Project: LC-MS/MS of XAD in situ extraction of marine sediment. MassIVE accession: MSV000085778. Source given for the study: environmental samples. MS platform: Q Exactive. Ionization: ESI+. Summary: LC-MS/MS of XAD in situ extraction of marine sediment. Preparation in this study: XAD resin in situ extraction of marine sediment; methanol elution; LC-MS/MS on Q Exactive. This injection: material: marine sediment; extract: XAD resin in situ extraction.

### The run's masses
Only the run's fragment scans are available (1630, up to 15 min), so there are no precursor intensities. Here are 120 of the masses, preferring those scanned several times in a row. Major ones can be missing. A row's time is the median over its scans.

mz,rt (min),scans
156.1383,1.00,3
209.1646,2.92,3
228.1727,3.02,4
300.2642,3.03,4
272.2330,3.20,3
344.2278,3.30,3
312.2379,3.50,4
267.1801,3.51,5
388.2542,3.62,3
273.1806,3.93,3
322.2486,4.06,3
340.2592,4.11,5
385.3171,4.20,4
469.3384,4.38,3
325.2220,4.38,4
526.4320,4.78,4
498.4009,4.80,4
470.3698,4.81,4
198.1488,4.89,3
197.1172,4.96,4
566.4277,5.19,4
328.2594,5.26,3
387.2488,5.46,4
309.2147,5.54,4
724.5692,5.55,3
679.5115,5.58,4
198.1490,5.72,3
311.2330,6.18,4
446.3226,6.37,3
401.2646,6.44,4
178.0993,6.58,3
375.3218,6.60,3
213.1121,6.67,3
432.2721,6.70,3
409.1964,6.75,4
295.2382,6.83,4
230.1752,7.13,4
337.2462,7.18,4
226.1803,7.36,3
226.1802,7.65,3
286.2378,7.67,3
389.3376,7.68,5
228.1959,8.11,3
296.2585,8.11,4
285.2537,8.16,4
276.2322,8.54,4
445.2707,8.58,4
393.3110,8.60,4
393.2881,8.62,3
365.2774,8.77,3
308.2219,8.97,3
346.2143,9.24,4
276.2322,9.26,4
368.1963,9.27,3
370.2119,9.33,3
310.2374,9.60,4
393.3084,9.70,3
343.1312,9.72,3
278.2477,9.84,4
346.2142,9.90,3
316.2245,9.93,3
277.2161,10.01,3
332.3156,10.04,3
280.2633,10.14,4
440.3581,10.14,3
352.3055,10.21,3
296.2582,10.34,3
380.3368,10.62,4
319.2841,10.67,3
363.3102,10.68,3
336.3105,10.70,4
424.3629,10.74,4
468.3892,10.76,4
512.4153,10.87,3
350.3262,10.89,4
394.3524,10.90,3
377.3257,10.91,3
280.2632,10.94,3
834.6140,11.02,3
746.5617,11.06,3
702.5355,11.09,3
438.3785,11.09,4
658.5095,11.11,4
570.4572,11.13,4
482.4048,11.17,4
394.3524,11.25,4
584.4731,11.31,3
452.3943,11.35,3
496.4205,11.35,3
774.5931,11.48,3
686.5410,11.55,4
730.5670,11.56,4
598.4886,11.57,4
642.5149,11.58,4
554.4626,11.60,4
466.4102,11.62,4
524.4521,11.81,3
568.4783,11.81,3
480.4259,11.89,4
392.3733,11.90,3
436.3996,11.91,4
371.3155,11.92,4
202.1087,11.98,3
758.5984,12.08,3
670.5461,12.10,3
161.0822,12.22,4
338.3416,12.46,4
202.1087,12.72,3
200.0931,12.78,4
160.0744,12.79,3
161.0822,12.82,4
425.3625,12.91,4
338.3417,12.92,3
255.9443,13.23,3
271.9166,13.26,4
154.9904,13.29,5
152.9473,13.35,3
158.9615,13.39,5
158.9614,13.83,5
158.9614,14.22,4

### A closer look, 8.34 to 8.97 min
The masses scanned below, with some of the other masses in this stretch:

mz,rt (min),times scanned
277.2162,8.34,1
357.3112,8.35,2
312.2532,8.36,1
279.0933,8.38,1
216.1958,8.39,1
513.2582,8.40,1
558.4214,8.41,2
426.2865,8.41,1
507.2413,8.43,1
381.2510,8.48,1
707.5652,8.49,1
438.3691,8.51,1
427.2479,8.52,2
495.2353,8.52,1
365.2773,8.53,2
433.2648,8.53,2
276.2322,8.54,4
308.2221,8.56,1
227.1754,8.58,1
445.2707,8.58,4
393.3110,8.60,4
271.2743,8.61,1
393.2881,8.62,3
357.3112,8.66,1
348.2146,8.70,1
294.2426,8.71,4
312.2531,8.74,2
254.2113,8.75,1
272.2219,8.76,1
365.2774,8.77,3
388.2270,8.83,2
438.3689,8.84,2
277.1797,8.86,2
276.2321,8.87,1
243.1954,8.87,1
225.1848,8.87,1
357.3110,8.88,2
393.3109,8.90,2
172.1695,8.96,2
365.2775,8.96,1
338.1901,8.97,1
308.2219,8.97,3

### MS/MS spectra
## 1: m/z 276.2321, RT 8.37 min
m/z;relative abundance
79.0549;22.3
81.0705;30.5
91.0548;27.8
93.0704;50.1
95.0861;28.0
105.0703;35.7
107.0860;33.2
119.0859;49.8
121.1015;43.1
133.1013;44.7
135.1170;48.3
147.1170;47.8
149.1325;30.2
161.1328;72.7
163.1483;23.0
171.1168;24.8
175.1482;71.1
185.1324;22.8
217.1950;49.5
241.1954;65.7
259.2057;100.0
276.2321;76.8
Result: The ion is C18H30NO+.
Peak formulas, by exact mass: 276.2321 precursor; 259.2057 C18H27O+ (NH3 lost); 241.1954 C18H25+ (H2O + NH3 lost); 217.1950 C16H25+ (C2H5NO lost); 175.1482 C13H19+ (C5H11NO lost); 163.1483 C12H19+ (C6H11NO lost); 161.1328 C12H17+ (C6H13NO lost); 149.1325 C11H17+ (C7H13NO lost); 147.1170 C11H15+ (C7H15NO lost); 135.1170 C10H15+ (C8H15NO lost); 133.1013 C10H13+ (C8H17NO lost); 121.1015 C9H13+ (C9H17NO lost); 119.0859 C9H11+ (C9H19NO lost); 107.0860 C8H11+ (C10H19NO lost); 105.0703 C8H9+ (C10H21NO lost); 95.0861 C7H11+ (C11H19NO lost); 93.0704 C7H9+ (C11H21NO lost); 91.0548 C7H7+ (C11H23NO lost); 81.0705 C6H9+ (C12H21NO lost); 79.0549 C6H7+ (C12H23NO lost)

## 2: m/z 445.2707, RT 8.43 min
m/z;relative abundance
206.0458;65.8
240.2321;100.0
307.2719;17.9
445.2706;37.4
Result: Likely CCCCCCCCCCCC(=O)NCCC[N+](C)(C)CC(O)CS(=O)(=O)[O-] or a close isomer (C20H42N2O5S, [M+Na]+).
Peak formulas, by exact mass: 445.2706 precursor; 307.2719 C17H36N2NaO+ (C3H6O4S lost); 240.2321 C15H30NO+

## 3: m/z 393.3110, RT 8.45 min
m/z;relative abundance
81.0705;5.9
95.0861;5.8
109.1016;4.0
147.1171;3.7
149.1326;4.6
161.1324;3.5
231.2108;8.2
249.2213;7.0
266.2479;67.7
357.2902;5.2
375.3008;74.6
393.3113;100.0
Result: The ion is C23H41N2O3+.
Peak formulas, by exact mass: 393.3113 precursor; 375.3008 C23H39N2O2+ (H2O lost); 357.2902 C23H37N2O+ (2 H2O lost); 266.2479 C17H32NO+ (C6H9NO2 lost); 249.2213 C17H29O+ (C6H12N2O2 lost); 231.2108 C17H27+ (C6H14N2O3 lost); 161.1324 C12H17+; 149.1326 C11H17+; 147.1171 C11H15+; 109.1016 C8H13+; 95.0861 C7H11+; 81.0705 C6H9+

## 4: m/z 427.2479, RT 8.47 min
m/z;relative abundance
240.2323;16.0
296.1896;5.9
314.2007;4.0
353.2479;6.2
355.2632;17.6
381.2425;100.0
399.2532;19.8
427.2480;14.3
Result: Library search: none. Formula: undetermined. Precursor loses CO to 399.2532, CH2O2 to 381.2425.

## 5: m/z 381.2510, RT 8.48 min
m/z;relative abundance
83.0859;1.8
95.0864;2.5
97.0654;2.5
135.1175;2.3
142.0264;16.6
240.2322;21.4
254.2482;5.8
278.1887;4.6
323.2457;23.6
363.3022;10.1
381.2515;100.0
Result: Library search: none. Formula: undetermined. Precursor loses C2H8NO4P to 240.2322. Fragments with one fitting formula: 135.1175 C10H15+, 97.0654 C6H9O+, 83.0859 C6H11+.

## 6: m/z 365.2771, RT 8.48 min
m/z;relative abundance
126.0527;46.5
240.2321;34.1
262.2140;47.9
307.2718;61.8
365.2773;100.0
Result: Lauramidopropyl betaine, CCCCCCCCCCCC(=O)NCCC[N+](C)(C)CC(=O)[O-] or a close isomer (C19H38N2O3, [M+Na]+).
Peak formulas, by exact mass: 365.2773 precursor; 307.2718 C17H36N2NaO+ (C2H2O2 lost); 262.2140 C15H29NNaO+ (C4H9NO2 lost); 240.2321 C15H30NO+ (C4H8NNaO2 lost); 126.0527 C4H9NNaO2+

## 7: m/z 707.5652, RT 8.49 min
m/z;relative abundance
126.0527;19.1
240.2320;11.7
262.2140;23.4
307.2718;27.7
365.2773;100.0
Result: Comes out with scan 6, and together they fit one molecule, C19H38N2O3, as [M+Na]+ there and [2M+Na]+ here. That would make the ion C38H76N4NaO6+.
Peak formulas, by exact mass: 240.2320 C15H30NO+; 126.0527 C4H9NNaO2+

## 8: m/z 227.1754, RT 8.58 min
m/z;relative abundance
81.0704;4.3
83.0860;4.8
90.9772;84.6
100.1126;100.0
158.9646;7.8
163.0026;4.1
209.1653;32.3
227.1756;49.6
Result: Ion formula probably C12H23N2O2+. This spectrum alone may not be enough to confirm it.
Peak formulas, by exact mass: 227.1756 precursor; 209.1653 C12H21N2O+ (H2O lost); 100.1126 C6H14N+ (C6H9NO2 lost); 83.0860 C6H11+ (C6H12N2O2 lost); 81.0704 C6H9+ (C6H14N2O2 lost)

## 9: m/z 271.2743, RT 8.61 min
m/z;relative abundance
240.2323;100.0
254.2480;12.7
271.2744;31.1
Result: [M+H]+ of C16H34N2O; a weak lead is N-[3-(methylamino)propyl]dodecanamide, CCCCCCCCCCCC(=O)NCCCNC or something close to it.
Peak formulas, by exact mass: 271.2744 precursor; 254.2480 C16H32NO+ (NH3 lost); 240.2323 C15H30NO+ (CH5N lost)

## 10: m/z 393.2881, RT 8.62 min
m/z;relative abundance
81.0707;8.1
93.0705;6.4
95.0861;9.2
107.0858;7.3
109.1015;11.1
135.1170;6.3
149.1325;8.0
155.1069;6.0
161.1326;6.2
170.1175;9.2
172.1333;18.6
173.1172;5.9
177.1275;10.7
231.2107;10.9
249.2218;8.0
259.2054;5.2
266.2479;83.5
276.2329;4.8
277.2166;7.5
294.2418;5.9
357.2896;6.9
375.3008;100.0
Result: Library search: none. Formula: undetermined. Fragments with one fitting formula: 173.1172 C9H17O3+, 172.1333 C9H18NO2+, 170.1175 C9H16NO2+, 161.1326 C12H17+, 155.1069 C9H15O2+, 149.1325 C11H17+, 135.1170 C10H15+, 109.1015 C8H13+, 107.0858 C8H11+, 95.0861 C7H11+, 93.0705 C7H9+.

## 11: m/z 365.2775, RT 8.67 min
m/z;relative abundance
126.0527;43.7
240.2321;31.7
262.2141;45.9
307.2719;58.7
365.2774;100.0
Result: Lauramidopropyl betaine, CCCCCCCCCCCC(=O)NCCC[N+](C)(C)CC(=O)[O-] or a close isomer (C19H38N2O3, [M+Na]+).
Peak formulas, by exact mass: 365.2774 precursor; 307.2719 C17H36N2NaO+ (C2H2O2 lost); 262.2141 C15H29NNaO+ (C4H9NO2 lost); 240.2321 C15H30NO+ (C4H8NNaO2 lost); 126.0527 C4H9NNaO2+

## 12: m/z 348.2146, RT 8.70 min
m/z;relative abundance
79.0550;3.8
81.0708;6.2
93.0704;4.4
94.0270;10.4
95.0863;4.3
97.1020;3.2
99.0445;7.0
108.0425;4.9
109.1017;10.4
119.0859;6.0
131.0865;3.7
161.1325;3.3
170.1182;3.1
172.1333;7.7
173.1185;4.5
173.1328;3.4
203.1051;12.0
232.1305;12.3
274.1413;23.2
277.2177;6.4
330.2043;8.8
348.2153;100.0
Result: Ion formula probably C18H31NNaO4+.
Peak formulas, by exact mass: 348.2153 precursor; 330.2043 C18H29NNaO3+ (H2O lost); 277.2177 C18H29O2+ (H2NNaO2 lost); 274.1413 C14H21NNaO3+ (C4H10O lost); 232.1305 C12H19NNaO2+ (C6H12O2 lost); 203.1051 C11H16NaO2+ (C7H15NO2 lost); 173.1328 C13H17+; 173.1185 C9H17O3+ (C9H14NNaO lost); 172.1333 C9H18NO2+ (C9H13NaO2 lost); 170.1182 C9H16NO2+ (C9H15NaO2 lost); 161.1325 C12H17+ (C6H14NNaO4 lost); 131.0865 C10H11+; 119.0859 C9H11+; 109.1017 C8H13+; 108.0425 C4H7NNaO+; 99.0445 C5H7O2+; 97.1020 C7H13+; 95.0863 C7H11+; 94.0270 C3H5NNaO+; 93.0704 C7H9+; 81.0708 C6H9+; 79.0550 C6H7+

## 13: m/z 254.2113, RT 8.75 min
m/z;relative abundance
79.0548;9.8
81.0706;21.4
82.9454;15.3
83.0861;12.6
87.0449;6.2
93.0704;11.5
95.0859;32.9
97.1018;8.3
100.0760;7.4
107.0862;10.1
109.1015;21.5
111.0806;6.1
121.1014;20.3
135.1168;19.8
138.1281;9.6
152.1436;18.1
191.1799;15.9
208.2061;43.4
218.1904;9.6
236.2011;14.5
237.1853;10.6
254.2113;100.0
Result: The ion is C15H28NO2+.
Peak formulas, by exact mass: 254.2113 precursor; 237.1853 C15H25O2+ (NH3 lost); 236.2011 C15H26NO+ (H2O lost); 218.1904 C15H24N+ (2 H2O lost); 208.2061 C14H26N+ (CH2O2 lost); 191.1799 C14H23+ (CH5NO2 lost); 152.1436 C10H18N+ (C5H10O2 lost); 138.1281 C9H16N+ (C6H12O2 lost); 135.1168 C10H15+ (C5H13NO2 lost); 121.1014 C9H13+ (C6H15NO2 lost); 111.0806 C7H11O+ (C8H17NO lost); 109.1015 C8H13+ (C7H15NO2 lost); 107.0862 C8H11+ (C7H17NO2 lost); 100.0760 C5H10NO+ (C10H18O lost); 97.1018 C7H13+ (C8H15NO2 lost); 95.0859 C7H11+ (C8H17NO2 lost); 93.0704 C7H9+ (C8H19NO2 lost); 87.0449 C4H7O2+ (C11H21N lost); 83.0861 C6H11+ (C9H17NO2 lost); 81.0706 C6H9+ (C9H19NO2 lost); 79.0548 C6H7+ (C9H21NO2 lost)

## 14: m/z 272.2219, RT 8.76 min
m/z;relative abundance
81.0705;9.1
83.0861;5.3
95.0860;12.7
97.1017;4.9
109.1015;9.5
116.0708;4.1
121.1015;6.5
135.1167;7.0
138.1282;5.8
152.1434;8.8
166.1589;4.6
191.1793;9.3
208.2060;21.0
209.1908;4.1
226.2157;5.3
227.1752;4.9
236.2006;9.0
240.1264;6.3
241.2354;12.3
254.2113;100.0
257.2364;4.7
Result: C15H30NO3+; most likely C15H29NO3 as [M+H]+. No structure assigned.
Peak formulas, by exact mass: 254.2113 C15H28NO2+ (H2O lost); 236.2006 C15H26NO+ (2 H2O lost); 209.1908 C14H25O+ (CH5NO2 lost); 208.2060 C14H26N+ (CH2O2 + H2O lost); 191.1793 C14H23+; 166.1589 C11H20N+ (C4H10O3 lost); 152.1434 C10H18N+ (C5H12O3 lost); 138.1282 C9H16N+ (C6H14O3 lost); 135.1167 C10H15+; 121.1015 C9H13+; 116.0708 C5H10NO2+ (C10H20O lost); 109.1015 C8H13+ (C7H17NO3 lost); 97.1017 C7H13+ (C8H17NO3 lost); 95.0860 C7H11+ (C8H19NO3 lost); 83.0861 C6H11+ (C9H19NO3 lost); 81.0705 C6H9+ (C9H21NO3 lost)
Chance of each structure for C15H29NO3 [M+H]+: 15-amino-15-oxopentadecanoic acid, NC(=O)CCCCCCCCCCCCCC(=O)O (in silico) (0.16); none of these (0.84)

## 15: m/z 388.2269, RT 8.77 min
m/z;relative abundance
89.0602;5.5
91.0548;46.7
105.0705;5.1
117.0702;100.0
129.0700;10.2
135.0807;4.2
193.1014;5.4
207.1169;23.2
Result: The ion is C26H30NO2+.
Peak formulas, by exact mass: 207.1169 C16H15+ (C10H15NO2 lost); 193.1014 C15H13+ (C11H17NO2 lost); 135.0807 C9H11O+; 129.0700 C10H9+; 117.0702 C9H9+; 105.0705 C8H9+; 91.0548 C7H7+

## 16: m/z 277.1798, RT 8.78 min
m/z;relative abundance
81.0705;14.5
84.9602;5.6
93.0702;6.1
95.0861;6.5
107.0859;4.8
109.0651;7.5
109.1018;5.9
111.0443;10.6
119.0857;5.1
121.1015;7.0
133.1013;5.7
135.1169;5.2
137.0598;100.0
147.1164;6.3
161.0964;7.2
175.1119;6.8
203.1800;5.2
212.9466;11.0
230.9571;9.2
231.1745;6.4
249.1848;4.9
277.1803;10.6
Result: The ion is C17H25O3+.
Peak formulas, by exact mass: 277.1803 precursor; 249.1848 C16H25O2+ (CO lost); 231.1745 C16H23O+ (CH2O2 lost); 203.1800 C15H23+ (C2H2O3 lost); 175.1119 C12H15O+ (C5H10O2 lost); 161.0964 C11H13O+ (C6H12O2 lost); 147.1164 C11H15+ (C6H10O3 lost); 137.0598 C8H9O2+ (C9H16O lost); 135.1169 C10H15+ (C7H10O3 lost); 133.1013 C10H13+ (C7H12O3 lost); 121.1015 C9H13+ (C8H12O3 lost); 119.0857 C9H11+ (C8H14O3 lost); 111.0443 C6H7O2+ (C11H18O lost); 109.1018 C8H13+ (C9H12O3 lost); 109.0651 C7H9O+ (C10H16O2 lost); 107.0859 C8H11+ (C9H14O3 lost); 95.0861 C7H11+ (C10H14O3 lost); 93.0702 C7H9+ (C10H16O3 lost); 81.0705 C6H9+ (C11H16O3 lost)

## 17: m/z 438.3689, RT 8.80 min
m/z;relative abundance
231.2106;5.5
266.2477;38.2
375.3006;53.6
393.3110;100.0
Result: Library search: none. Tentative formulas, best first: C25H48N3O3+ 0.84. Top candidate: [M+H]+ of C25H47N3O3. If C25H48N3O3+: fragment formulas: 393.3110 C23H41N2O3+, 375.3006 C23H39N2O2+, 266.2477 C17H32NO+, 231.2106 C17H27+. Precursor loses C2H7N to 393.3110.

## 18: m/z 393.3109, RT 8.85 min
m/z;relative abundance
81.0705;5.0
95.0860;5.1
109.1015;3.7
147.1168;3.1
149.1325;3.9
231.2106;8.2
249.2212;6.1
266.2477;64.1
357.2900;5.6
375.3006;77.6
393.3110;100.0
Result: The ion is C23H41N2O3+.
Peak formulas, by exact mass: 393.3110 precursor; 375.3006 C23H39N2O2+ (H2O lost); 357.2900 C23H37N2O+ (2 H2O lost); 266.2477 C17H32NO+ (C6H9NO2 lost); 249.2212 C17H29O+ (C6H12N2O2 lost); 231.2106 C17H27+ (C6H14N2O3 lost); 149.1325 C11H17+; 147.1168 C11H15+; 109.1015 C8H13+; 95.0860 C7H11+; 81.0705 C6H9+

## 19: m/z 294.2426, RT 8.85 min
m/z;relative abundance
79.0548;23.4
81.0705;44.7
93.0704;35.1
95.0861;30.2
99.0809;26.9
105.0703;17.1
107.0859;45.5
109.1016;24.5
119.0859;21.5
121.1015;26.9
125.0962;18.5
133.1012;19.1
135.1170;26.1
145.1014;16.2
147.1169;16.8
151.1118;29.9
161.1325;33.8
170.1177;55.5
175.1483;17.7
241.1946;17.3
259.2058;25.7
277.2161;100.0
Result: The ion is C18H32NO2+.
Peak formulas, by exact mass: 277.2161 C18H29O2+ (NH3 lost); 259.2058 C18H27O+ (H2O + NH3 lost); 175.1483 C13H19+ (C5H13NO2 lost); 170.1177 C9H16NO2+ (C9H16 lost); 161.1325 C12H17+ (C6H15NO2 lost); 151.1118 C10H15O+ (C8H17NO lost); 147.1169 C11H15+ (C7H17NO2 lost); 145.1014 C11H13+; 135.1170 C10H15+ (C8H17NO2 lost); 133.1012 C10H13+ (C8H19NO2 lost); 125.0962 C8H13O+ (C10H19NO lost); 121.1015 C9H13+ (C9H19NO2 lost); 119.0859 C9H11+ (C9H21NO2 lost); 109.1016 C8H13+ (C10H19NO2 lost); 107.0859 C8H11+ (C10H21NO2 lost); 105.0703 C8H9+ (C10H23NO2 lost); 99.0809 C6H11O+ (C12H21NO lost); 95.0861 C7H11+ (C11H21NO2 lost); 93.0704 C7H9+; 81.0705 C6H9+; 79.0548 C6H7+

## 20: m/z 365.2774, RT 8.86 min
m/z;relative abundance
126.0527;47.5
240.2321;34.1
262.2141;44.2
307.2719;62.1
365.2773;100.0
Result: Lauramidopropyl betaine, CCCCCCCCCCCC(=O)NCCC[N+](C)(C)CC(=O)[O-] or a close isomer (C19H38N2O3, [M+Na]+).
Peak formulas, by exact mass: 365.2773 precursor; 307.2719 C17H36N2NaO+ (C2H2O2 lost); 262.2141 C15H29NNaO+ (C4H9NO2 lost); 240.2321 C15H30NO+ (C4H8NNaO2 lost); 126.0527 C4H9NNaO2+

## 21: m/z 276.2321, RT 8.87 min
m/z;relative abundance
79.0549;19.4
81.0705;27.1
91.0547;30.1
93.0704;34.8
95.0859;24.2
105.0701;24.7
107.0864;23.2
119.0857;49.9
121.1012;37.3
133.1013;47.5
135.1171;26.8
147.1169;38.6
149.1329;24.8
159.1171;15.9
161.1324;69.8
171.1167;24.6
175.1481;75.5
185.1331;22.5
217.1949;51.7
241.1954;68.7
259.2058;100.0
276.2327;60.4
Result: The ion is C18H30NO+.
Peak formulas, by exact mass: 276.2327 precursor; 259.2058 C18H27O+ (NH3 lost); 241.1954 C18H25+ (H2O + NH3 lost); 217.1949 C16H25+ (C2H5NO lost); 175.1481 C13H19+ (C5H11NO lost); 161.1324 C12H17+ (C6H13NO lost); 159.1171 C12H15+ (C6H15NO lost); 149.1329 C11H17+ (C7H13NO lost); 147.1169 C11H15+ (C7H15NO lost); 135.1171 C10H15+ (C8H15NO lost); 133.1013 C10H13+ (C8H17NO lost); 121.1012 C9H13+ (C9H17NO lost); 119.0857 C9H11+ (C9H19NO lost); 107.0864 C8H11+ (C10H19NO lost); 105.0701 C8H9+ (C10H21NO lost); 95.0859 C7H11+ (C11H19NO lost); 93.0704 C7H9+ (C11H21NO lost); 91.0547 C7H7+ (C11H23NO lost); 81.0705 C6H9+ (C12H21NO lost); 79.0549 C6H7+ (C12H23NO lost)

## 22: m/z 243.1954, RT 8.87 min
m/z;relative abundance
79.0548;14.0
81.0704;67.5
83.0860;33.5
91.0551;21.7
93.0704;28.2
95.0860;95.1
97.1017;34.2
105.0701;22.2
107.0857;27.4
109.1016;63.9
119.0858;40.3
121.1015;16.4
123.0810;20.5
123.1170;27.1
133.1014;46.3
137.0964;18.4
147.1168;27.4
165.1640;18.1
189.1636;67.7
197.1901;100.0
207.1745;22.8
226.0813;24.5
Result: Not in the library, but it fragments like 12-Hydroxy lauric acid (O=C(O)CCCCCCCCCCCO) offset by +26.0157 = +C2H2. That gives C14H26O3 ([M+H]+). Treat the relationship as a lead only.
Peak formulas, by exact mass: 207.1745 C14H23O+ (2 H2O lost); 189.1636 C14H21+ (3 H2O lost); 165.1640 C12H21+ (C2H6O3 lost); 147.1168 C11H15+; 133.1014 C10H13+; 123.1170 C9H15+ (C5H12O3 lost); 123.0810 C8H11O+; 121.1015 C9H13+; 119.0858 C9H11+; 109.1016 C8H13+ (C6H14O3 lost); 107.0857 C8H11+; 105.0701 C8H9+; 97.1017 C7H13+ (C7H14O3 lost); 95.0860 C7H11+ (C7H16O3 lost); 93.0704 C7H9+; 83.0860 C6H11+ (C8H16O3 lost); 81.0704 C6H9+ (C8H18O3 lost); 79.0548 C6H7+

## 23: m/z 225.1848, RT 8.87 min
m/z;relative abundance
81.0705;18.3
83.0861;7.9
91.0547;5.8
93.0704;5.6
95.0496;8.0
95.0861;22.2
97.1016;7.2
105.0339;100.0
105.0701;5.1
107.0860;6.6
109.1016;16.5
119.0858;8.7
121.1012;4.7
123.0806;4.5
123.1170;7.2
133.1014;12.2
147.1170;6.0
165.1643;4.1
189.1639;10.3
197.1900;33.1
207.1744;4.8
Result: Elutes with scan 22, and the two masses fit one molecule, C14H26O3, as [M+H]+ there and [M+H-H2O]+ here. The ion is then C14H25O2+.

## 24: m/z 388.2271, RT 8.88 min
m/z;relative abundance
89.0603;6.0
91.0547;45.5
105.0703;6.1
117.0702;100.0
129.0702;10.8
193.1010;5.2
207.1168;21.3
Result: The ion is C26H30NO2+.
Peak formulas, by exact mass: 207.1168 C16H15+ (C10H15NO2 lost); 193.1010 C15H13+ (C11H17NO2 lost); 129.0702 C10H9+; 117.0702 C9H9+; 105.0703 C8H9+; 91.0547 C7H7+

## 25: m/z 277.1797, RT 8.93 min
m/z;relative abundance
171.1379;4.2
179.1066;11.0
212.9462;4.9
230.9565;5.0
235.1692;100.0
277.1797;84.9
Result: The ion is C17H25O3+.
Peak formulas, by exact mass: 277.1797 precursor; 235.1692 C15H23O2+ (C2H2O lost); 179.1066 C11H15O2+ (C6H10O lost); 171.1379 C10H19O2+ (C7H6O lost)

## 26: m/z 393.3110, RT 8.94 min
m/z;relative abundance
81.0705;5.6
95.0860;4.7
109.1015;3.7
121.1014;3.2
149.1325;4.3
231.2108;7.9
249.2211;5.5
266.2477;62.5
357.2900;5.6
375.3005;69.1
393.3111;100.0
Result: The ion is C23H41N2O3+.
Peak formulas, by exact mass: 393.3111 precursor; 375.3005 C23H39N2O2+ (H2O lost); 357.2900 C23H37N2O+ (2 H2O lost); 266.2477 C17H32NO+ (C6H9NO2 lost); 249.2211 C17H29O+ (C6H12N2O2 lost); 231.2108 C17H27+ (C6H14N2O3 lost); 149.1325 C11H17+; 121.1014 C9H13+; 109.1015 C8H13+; 95.0860 C7H11+; 81.0705 C6H9+

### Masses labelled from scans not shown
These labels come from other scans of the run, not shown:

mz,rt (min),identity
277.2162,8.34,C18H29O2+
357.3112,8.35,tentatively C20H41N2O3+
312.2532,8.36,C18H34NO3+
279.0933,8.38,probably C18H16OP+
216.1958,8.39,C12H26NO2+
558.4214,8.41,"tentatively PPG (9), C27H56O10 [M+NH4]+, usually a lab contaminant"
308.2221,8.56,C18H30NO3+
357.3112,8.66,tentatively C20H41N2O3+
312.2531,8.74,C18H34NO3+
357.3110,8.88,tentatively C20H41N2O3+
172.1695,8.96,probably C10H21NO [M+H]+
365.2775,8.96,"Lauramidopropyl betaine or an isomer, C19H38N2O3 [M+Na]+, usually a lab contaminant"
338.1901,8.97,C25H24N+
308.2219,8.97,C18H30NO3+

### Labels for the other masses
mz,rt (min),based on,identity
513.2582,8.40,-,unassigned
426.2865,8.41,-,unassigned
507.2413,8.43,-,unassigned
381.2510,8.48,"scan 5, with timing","probably [M+K]+ of the molecule that gives 365.2773 (Lauramidopropyl betaine or an isomer), usually a lab contaminant"
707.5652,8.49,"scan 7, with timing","probably [2M+Na]+ of the molecule that gives 365.2773 (Lauramidopropyl betaine or an isomer), usually a lab contaminant"
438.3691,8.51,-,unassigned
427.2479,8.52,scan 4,unassigned
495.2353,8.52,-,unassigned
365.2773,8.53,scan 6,"Lauramidopropyl betaine or an isomer, C19H38N2O3 [M+Na]+, usually a lab contaminant"
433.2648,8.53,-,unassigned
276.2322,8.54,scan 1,C18H30NO+
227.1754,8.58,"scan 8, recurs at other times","tentatively C12H23N2O2+ (perhaps background, or a peak's tail)"
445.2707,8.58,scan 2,"likely CCCCCCCCCCCC(=O)NCCC[N+](C)(C)CC(O)CS(=O)(=O)[O-] or an isomer, C20H42N2O5S [M+Na]+, usually a lab contaminant"
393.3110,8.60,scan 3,C23H41N2O3+
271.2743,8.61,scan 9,"tentatively N-[3-(methylamino)propyl]dodecanamide or an isomer, C16H34N2O [M+H]+, usually a lab contaminant"
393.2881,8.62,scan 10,unassigned
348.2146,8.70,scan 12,tentatively C18H31NNaO4+
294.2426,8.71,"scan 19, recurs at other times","C18H32NO2+ (perhaps background, or a peak's tail)"
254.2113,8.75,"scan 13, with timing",probably [M+H-H2O]+ of the molecule that gives 272.2219 (C15H29NO3)
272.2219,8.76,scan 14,probably C15H29NO3 [M+H]+
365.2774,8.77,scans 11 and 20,"Lauramidopropyl betaine or an isomer, C19H38N2O3 [M+Na]+, usually a lab contaminant"
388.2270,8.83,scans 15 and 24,C26H30NO2+
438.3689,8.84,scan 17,unassigned
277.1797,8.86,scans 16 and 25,C17H25O3+
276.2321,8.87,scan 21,C18H30NO+
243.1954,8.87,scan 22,probably C14H26O3 [M+H]+
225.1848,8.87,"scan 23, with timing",probably [M+H-H2O]+ of the molecule that gives 243.1954 (C14H26O3)
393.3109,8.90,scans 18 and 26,C23H41N2O3+

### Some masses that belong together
- At 8.53 min, 3 masses probably come from one molecule, Lauramidopropyl betaine or an isomer (C19H38N2O3), usually a lab contaminant: 365.2773 [M+Na]+, 381.2510 [M+K]+ and 707.5652 [2M+Na]+.
- At 8.76 min, 2 masses probably come from one molecule, C15H29NO3: 272.2219 [M+H]+ and 254.2113 [M+H-H2O]+.
- At 8.87 min, 2 masses probably come from one molecule, C14H26O3: 243.1954 [M+H]+ and 225.1848 [M+H-H2O]+.